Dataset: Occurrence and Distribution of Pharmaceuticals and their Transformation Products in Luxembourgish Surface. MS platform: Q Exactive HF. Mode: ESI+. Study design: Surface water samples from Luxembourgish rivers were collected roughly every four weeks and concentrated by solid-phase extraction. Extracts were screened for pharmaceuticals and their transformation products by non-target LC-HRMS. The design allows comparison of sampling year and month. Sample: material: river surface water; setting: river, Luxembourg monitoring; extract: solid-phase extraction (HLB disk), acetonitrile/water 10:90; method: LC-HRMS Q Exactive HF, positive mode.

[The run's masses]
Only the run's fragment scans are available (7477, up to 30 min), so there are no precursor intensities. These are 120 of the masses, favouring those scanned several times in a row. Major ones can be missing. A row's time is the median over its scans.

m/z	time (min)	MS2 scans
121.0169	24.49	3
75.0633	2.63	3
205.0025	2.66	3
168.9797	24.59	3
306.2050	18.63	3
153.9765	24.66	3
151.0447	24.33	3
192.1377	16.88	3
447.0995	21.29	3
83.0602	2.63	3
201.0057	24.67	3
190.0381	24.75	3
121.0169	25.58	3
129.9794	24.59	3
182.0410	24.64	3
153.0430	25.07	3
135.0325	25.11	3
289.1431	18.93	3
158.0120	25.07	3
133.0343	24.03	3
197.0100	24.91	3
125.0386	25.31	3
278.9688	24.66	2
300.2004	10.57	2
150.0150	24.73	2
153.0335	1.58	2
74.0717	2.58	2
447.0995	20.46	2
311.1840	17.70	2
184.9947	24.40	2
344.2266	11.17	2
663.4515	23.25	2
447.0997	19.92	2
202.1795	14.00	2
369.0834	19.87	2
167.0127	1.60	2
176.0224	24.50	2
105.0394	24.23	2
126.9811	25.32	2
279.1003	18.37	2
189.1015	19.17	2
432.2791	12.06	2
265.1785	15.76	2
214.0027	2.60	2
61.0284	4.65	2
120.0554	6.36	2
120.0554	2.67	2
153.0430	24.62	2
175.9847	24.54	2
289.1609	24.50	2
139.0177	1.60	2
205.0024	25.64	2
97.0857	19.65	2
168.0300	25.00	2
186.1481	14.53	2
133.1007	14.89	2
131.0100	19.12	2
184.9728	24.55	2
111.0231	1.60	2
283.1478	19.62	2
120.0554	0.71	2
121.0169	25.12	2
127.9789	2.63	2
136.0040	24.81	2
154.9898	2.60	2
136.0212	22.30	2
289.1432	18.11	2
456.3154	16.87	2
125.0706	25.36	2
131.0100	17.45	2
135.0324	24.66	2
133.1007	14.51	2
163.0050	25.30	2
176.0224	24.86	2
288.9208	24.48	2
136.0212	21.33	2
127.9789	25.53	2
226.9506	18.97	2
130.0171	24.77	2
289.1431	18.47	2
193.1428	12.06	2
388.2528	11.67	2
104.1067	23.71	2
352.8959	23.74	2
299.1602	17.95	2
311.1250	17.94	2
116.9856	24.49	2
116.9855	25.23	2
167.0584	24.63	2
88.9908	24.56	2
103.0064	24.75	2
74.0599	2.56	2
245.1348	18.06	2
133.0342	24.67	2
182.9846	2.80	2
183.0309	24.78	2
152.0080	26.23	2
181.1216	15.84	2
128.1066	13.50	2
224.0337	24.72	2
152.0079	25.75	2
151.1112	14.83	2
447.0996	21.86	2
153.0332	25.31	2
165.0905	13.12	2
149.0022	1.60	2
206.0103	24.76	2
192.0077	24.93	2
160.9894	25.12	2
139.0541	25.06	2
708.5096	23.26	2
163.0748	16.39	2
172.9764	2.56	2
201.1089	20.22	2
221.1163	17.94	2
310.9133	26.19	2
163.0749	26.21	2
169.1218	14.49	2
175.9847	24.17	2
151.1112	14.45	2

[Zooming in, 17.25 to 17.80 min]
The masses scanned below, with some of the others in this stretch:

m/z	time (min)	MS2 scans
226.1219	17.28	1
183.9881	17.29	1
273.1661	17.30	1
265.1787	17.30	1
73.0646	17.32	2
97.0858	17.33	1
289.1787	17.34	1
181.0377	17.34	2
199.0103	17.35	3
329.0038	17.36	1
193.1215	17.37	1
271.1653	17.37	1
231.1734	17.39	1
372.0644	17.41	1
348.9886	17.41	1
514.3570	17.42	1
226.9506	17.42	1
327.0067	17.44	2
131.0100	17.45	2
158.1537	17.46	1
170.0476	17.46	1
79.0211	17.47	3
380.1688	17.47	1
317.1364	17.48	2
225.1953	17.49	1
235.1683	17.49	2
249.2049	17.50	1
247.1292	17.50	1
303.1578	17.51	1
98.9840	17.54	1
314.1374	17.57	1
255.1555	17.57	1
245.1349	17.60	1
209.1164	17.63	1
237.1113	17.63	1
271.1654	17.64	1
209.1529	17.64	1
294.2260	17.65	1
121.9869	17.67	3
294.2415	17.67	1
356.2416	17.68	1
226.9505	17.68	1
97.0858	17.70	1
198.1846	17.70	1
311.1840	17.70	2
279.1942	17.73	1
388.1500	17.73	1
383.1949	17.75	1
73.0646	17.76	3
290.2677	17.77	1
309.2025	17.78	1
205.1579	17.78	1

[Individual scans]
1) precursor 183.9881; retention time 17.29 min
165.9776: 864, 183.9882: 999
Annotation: Ion C7H6NOS2+, likely [M+H]+ of C7H5NOS2; structure open. This scan alone may not settle the call.
Annotated peaks:
  165.9776 C7H4NS2+ (H2O lost)
  183.9882 C7H6NOS2+ (precursor)

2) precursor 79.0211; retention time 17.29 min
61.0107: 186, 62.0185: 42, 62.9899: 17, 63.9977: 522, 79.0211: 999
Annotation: Best structure, with high confidence: Dimethyl sulfoxide, C[S+](C)[O-] (C2H6OS, [M+H]+).
Annotated peaks:
  61.0107 C2H5S+ (H2O lost)
  79.0211 C2H7OS+ (precursor)
Candidates for C2H6OS [M+H]+, with the chance of each:
  Dimethyl sulfoxide, C[S+](C)[O-] (0.90)
  something else (0.10)

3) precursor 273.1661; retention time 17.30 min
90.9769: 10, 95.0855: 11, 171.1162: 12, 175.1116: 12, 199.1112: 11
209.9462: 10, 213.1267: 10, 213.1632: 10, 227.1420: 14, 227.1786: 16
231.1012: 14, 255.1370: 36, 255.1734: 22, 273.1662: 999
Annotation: Fragments with one fitting formula: 171.1162 C13H15+, 95.0855 C7H11+.

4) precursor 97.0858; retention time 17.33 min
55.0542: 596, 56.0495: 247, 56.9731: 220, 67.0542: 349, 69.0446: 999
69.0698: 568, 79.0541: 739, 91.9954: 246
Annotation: Not annotated.

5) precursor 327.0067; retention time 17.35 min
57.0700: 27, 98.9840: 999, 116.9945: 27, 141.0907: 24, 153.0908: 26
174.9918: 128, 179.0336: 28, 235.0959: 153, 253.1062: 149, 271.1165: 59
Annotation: Composition C9H19Cl3O4P+; not identified further. Class: Organic phosphoric acids and derivatives. This scan alone may not settle the call.

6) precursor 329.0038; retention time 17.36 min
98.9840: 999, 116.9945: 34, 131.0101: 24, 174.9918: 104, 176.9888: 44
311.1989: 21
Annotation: Ion C10H14KN2O4S2+, likely [M+K]+ of C10H14N2O4S2; structure open. Class: Benzene and substituted derivatives.
Annotated peaks:
  98.9840 C2H4KO2+
  176.9888 C6H6KN2S+

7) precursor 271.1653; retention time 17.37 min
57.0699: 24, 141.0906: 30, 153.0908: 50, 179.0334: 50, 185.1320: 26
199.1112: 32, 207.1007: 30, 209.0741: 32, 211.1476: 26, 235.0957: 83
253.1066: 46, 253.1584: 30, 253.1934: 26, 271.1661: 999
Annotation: Fragments with one fitting formula: 141.0906 C8H13O2+, 57.0699 C4H9+.

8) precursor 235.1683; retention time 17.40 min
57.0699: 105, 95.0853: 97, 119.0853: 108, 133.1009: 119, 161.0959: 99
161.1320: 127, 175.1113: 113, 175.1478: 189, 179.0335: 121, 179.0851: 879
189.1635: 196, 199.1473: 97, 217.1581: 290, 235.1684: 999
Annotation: Composition C15H23O2+; not identified further.
Annotated peaks:
  57.0699 C4H9+
  95.0853 C7H11+
  119.0853 C9H11+
  133.1009 C10H13+
  161.0959 C11H13O+ (C4H10O lost)
  161.1320 C12H17+ (C3H6O2 lost)
  175.1113 C12H15O+ (C3H8O lost)
  175.1478 C13H19+ (C2H4O2 lost)
  189.1635 C14H21+ (CH2O2 lost)
  199.1473 C15H19+ (2 H2O lost)
  217.1581 C15H21O+ (H2O lost)
  235.1684 C15H23O2+ (precursor)
Candidates for C15H22O2 [M+H]+, with the chance of each:
  Valerenic acid, CC(=CC1CCC(C)C2CCC(C)=C12)C(=O)O (0.46)
  something else (0.54)

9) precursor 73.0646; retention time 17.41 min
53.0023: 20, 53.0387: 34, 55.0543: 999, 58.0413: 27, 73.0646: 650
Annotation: Ion C4H9O+, likely [M+H]+ of C4H8O; structure open. Class: Organooxygen compounds.
Annotated peaks:
  55.0543 C4H7+ (H2O lost)
  73.0646 C4H9O+ (precursor)
Candidates for C4H8O [M+H]+, with the chance of each:
  Butanone, CCC(C)=O (0.47)
  2-methylpropanal, CC(C)C=O (0.11)
  something else (0.42)

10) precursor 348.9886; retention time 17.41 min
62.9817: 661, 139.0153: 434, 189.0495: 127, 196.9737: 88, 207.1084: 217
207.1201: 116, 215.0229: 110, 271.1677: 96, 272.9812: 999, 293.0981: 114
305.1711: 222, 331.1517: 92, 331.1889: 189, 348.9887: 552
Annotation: Tentatively Tris(1-chloro-2-propyl)phosphate, CC(CCl)OP(=O)(OC(C)CCl)OC(C)CCl or a related isomer (C9H18Cl3O4P, [M+Na]+).

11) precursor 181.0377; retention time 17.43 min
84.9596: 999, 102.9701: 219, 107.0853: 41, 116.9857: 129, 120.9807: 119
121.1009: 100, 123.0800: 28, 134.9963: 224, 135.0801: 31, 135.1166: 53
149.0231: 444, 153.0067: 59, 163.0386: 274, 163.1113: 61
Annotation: Likely calcium adduct ion: CaC4H13O5+.

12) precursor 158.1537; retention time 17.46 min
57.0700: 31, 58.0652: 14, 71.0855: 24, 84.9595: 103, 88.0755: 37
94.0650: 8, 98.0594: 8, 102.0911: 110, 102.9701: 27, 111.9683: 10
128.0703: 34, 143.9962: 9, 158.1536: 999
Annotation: Ion C9H20NO+, likely [M+H]+ of C9H19NO; structure open. This scan alone may not settle the call.
Annotated peaks:
  57.0700 C4H9+
  58.0652 C3H8N+
  71.0855 C5H11+ (C4H9NO lost)
  88.0755 C4H10NO+ (C5H10 lost)
  102.0911 C5H12NO+ (C4H8 lost)
  158.1536 C9H20NO+ (precursor)

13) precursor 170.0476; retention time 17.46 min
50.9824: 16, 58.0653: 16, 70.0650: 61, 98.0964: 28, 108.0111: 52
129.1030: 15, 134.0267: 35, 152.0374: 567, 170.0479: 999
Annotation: Tentatively 2-(2-hydroxyethylamino)ethanesulfonic acid, O=S(=O)(O)CCNCCO or a related isomer (C4H11NO4S, [M+H]+). Class: Organic sulfonic acids and derivatives.
Annotated peaks:
  70.0650 C4H8N+
  108.0111 C2H6NO2S+ (C2H6O2 lost)
  134.0267 C4H8NO2S+ (2 H2O lost)
  152.0374 C4H10NO3S+ (H2O lost)
  170.0479 C4H12NO4S+ (precursor)
Candidates for C4H11NO4S [M+H]+, with the chance of each:
  2-(2-hydroxyethylamino)ethanesulfonic acid, O=S(=O)(O)CCNCCO (0.45)
  something else (0.55)

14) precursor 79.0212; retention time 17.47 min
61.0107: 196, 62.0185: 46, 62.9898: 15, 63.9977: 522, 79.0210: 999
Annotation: Best structure, with high confidence: Dimethyl sulfoxide, C[S+](C)[O-] (C2H6OS, [M+H]+).
Annotated peaks:
  61.0107 C2H5S+ (H2O lost)
  79.0210 C2H7OS+ (precursor)
Candidates for C2H6OS [M+H]+, with the chance of each:
  Dimethyl sulfoxide, C[S+](C)[O-] (0.90)
  something else (0.10)

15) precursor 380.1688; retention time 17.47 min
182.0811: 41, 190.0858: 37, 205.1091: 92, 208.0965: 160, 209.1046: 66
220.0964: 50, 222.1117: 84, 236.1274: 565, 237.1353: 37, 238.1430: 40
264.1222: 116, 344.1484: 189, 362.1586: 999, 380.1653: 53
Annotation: C19H26NO7+ fits the precursor's mass; [M+H]+ of C19H25NO7. Structure not assigned.
Annotated peaks:
  182.0811 C9H12NO3+
  208.0965 C11H14NO3+
  220.0964 C12H14NO3+
  222.1117 C12H16NO3+
  236.1274 C13H18NO3+
  264.1222 C14H18NO4+
  344.1484 C19H22NO5+ (2 H2O lost)
  362.1586 C19H24NO6+ (H2O lost)
  380.1653 C19H26NO7+ (precursor)

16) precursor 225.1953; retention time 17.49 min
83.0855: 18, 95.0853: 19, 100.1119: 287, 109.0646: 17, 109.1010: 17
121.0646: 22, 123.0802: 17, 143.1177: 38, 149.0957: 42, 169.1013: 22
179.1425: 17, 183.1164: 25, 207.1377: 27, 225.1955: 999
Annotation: [M+H]+ of C13H24N2O; best candidate, uncertain: Dicyclohexylurea, O=C(NC1CCCCC1)NC1CCCCC1.
Annotated peaks:
  83.0855 C6H11+
  95.0853 C7H11+
  100.1119 C6H14N+
  109.0646 C7H9O+
  109.1010 C8H13+
  121.0646 C8H9O+
  123.0802 C8H11O+
  143.1177 C7H15N2O+ (C6H10 lost)
  179.1425 C12H19O+ (CH6N2 lost)
  225.1955 C13H25N2O+ (precursor)
Candidates for C13H24N2O [M+H]+, with the chance of each:
  Dicyclohexylurea, O=C(NC1CCCCC1)NC1CCCCC1 (0.58)
  something else (0.42)

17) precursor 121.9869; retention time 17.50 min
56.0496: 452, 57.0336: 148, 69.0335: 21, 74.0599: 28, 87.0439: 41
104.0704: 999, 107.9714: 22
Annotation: Reads as inorganic or metal-containing ion. This scan alone may not settle the call.

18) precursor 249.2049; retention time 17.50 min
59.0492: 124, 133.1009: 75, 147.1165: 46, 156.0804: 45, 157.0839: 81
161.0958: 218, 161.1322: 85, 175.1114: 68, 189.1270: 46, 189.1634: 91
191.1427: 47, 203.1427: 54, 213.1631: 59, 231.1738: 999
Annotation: Fragments with one fitting formula: 59.0492 C3H7O+.

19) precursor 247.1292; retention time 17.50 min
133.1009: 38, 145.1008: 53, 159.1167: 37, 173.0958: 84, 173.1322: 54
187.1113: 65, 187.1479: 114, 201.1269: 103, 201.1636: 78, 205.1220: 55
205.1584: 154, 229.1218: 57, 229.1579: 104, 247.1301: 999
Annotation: Tentative composition C13H20NaO3+.
Annotated peaks:
  133.1009 C10H13+
  145.1008 C11H13+
  159.1167 C12H15+
  173.0958 C12H13O+
  173.1322 C13H17+
  187.1113 C13H15O+
  205.1220 C13H17O2+
  247.1301 C13H20NaO3+ (precursor)

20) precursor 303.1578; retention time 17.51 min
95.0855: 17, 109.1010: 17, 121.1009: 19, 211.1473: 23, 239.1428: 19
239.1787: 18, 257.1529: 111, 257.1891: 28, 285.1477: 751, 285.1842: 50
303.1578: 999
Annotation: Composition C18H23O4+; not identified further. This scan alone may not settle the call.
Annotated peaks:
  257.1529 C17H21O2+ (CH2O2 lost)
  285.1477 C18H21O3+ (H2O lost)
  303.1578 C18H23O4+ (precursor)

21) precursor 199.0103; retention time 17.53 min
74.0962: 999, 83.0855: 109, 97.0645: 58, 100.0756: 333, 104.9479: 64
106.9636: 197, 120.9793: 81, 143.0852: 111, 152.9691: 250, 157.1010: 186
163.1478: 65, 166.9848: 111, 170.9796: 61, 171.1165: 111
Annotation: Likely nickel adduct ion: NiC4H13O5+.

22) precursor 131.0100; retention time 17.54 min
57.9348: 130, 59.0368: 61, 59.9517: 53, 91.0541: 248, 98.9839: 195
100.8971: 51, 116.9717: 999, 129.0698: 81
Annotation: Reads as inorganic or metal-containing ion.

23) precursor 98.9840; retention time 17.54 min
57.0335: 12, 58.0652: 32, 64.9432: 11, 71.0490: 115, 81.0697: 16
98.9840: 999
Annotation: Unknown.

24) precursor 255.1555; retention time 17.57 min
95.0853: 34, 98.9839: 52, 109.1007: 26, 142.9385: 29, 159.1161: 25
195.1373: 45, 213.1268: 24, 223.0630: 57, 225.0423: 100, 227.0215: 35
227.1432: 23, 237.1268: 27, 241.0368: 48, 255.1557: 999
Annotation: No annotation.

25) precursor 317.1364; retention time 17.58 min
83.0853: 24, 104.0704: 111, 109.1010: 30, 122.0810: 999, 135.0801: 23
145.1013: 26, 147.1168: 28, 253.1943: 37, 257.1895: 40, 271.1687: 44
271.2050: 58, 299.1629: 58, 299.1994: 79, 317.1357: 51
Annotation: Tentative composition C18H21O5+. The call may need more than this one scan. Much of the strong signal is not assigned to this ion.

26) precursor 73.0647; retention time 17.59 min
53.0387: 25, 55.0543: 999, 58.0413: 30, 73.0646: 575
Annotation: Ion C4H9O+, likely [M+H]+ of C4H8O; structure open. Class: Organooxygen compounds.
Annotated peaks:
  55.0543 C4H7+ (H2O lost)
  73.0646 C4H9O+ (precursor)
Candidates for C4H8O [M+H]+, with the chance of each:
  Butanone, CCC(C)=O (0.47)
  2-methylpropanal, CC(C)C=O (0.11)
  something else (0.42)

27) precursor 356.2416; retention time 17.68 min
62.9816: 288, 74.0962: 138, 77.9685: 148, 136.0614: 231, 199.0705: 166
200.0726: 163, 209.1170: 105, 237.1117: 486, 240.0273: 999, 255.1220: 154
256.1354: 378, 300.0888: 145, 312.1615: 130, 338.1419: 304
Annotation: Fragments with one fitting formula: 136.0614 C5H6N5+, 74.0962 C4H12N+.

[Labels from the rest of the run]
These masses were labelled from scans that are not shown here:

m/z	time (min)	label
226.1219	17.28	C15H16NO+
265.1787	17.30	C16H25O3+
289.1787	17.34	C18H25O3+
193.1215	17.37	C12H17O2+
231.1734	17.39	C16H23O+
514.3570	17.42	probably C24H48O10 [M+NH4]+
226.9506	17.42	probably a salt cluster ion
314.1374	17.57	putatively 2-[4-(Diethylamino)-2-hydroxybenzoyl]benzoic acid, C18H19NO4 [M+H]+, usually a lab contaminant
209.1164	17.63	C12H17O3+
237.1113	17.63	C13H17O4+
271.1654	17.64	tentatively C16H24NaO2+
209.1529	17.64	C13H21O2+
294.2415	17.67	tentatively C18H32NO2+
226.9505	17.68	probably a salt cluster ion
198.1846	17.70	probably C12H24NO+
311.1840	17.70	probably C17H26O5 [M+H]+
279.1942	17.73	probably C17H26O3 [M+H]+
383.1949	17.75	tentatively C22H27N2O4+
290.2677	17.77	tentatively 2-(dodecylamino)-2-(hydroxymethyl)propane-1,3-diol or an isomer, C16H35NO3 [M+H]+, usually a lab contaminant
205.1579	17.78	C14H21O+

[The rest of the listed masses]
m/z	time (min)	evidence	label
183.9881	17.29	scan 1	probably C7H5NOS2 [M+H]+
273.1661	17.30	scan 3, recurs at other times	not assigned (perhaps background, or a peak's tail)
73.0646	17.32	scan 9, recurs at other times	probably C4H8O [M+H]+ (perhaps background, or a peak's tail)
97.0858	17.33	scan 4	not assigned
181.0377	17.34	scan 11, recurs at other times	probably a calcium adduct ion (perhaps background, or a peak's tail)
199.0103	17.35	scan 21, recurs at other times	probably a nickel adduct ion (perhaps background, or a peak's tail)
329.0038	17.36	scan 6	probably C10H14N2O4S2 [M+K]+
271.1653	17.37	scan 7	not assigned
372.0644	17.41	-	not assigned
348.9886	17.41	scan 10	tentatively Tris(1-chloro-2-propyl)phosphate or an isomer, C9H18Cl3O4P [M+Na]+, usually a lab contaminant
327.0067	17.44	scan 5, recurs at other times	probably C9H19Cl3O4P+ (perhaps background, or a peak's tail)
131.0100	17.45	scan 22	probably an inorganic or metal-containing ion
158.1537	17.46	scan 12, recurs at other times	probably C9H19NO [M+H]+ (perhaps background, or a peak's tail)
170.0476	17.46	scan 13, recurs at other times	tentatively 2-(2-hydroxyethylamino)ethanesulfonic acid or an isomer, C4H11NO4S [M+H]+ (perhaps background, or a peak's tail)
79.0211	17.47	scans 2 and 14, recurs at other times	Dimethyl sulfoxide, C2H6OS [M+H]+, usually a lab contaminant (perhaps background, or a peak's tail)
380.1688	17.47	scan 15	probably C19H25NO7 [M+H]+
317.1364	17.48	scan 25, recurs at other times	tentatively C18H21O5+ (the spectrum may be mixed) (perhaps background, or a peak's tail)
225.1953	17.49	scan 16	tentatively Dicyclohexylurea, C13H24N2O [M+H]+, usually a lab contaminant
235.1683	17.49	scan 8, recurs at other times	C15H23O2+ (perhaps background, or a peak's tail)
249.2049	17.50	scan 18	not assigned
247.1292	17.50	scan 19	tentatively C13H20NaO3+
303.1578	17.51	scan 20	probably C18H23O4+
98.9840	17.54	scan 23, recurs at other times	not assigned (perhaps background, or a peak's tail)
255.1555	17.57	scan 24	not assigned
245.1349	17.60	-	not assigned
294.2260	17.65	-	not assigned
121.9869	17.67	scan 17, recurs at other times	probably an inorganic or metal-containing ion (perhaps background, or a peak's tail)
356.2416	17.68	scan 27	not assigned
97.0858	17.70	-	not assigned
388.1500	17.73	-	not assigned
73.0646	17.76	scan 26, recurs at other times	probably C4H8O [M+H]+ (perhaps background, or a peak's tail)
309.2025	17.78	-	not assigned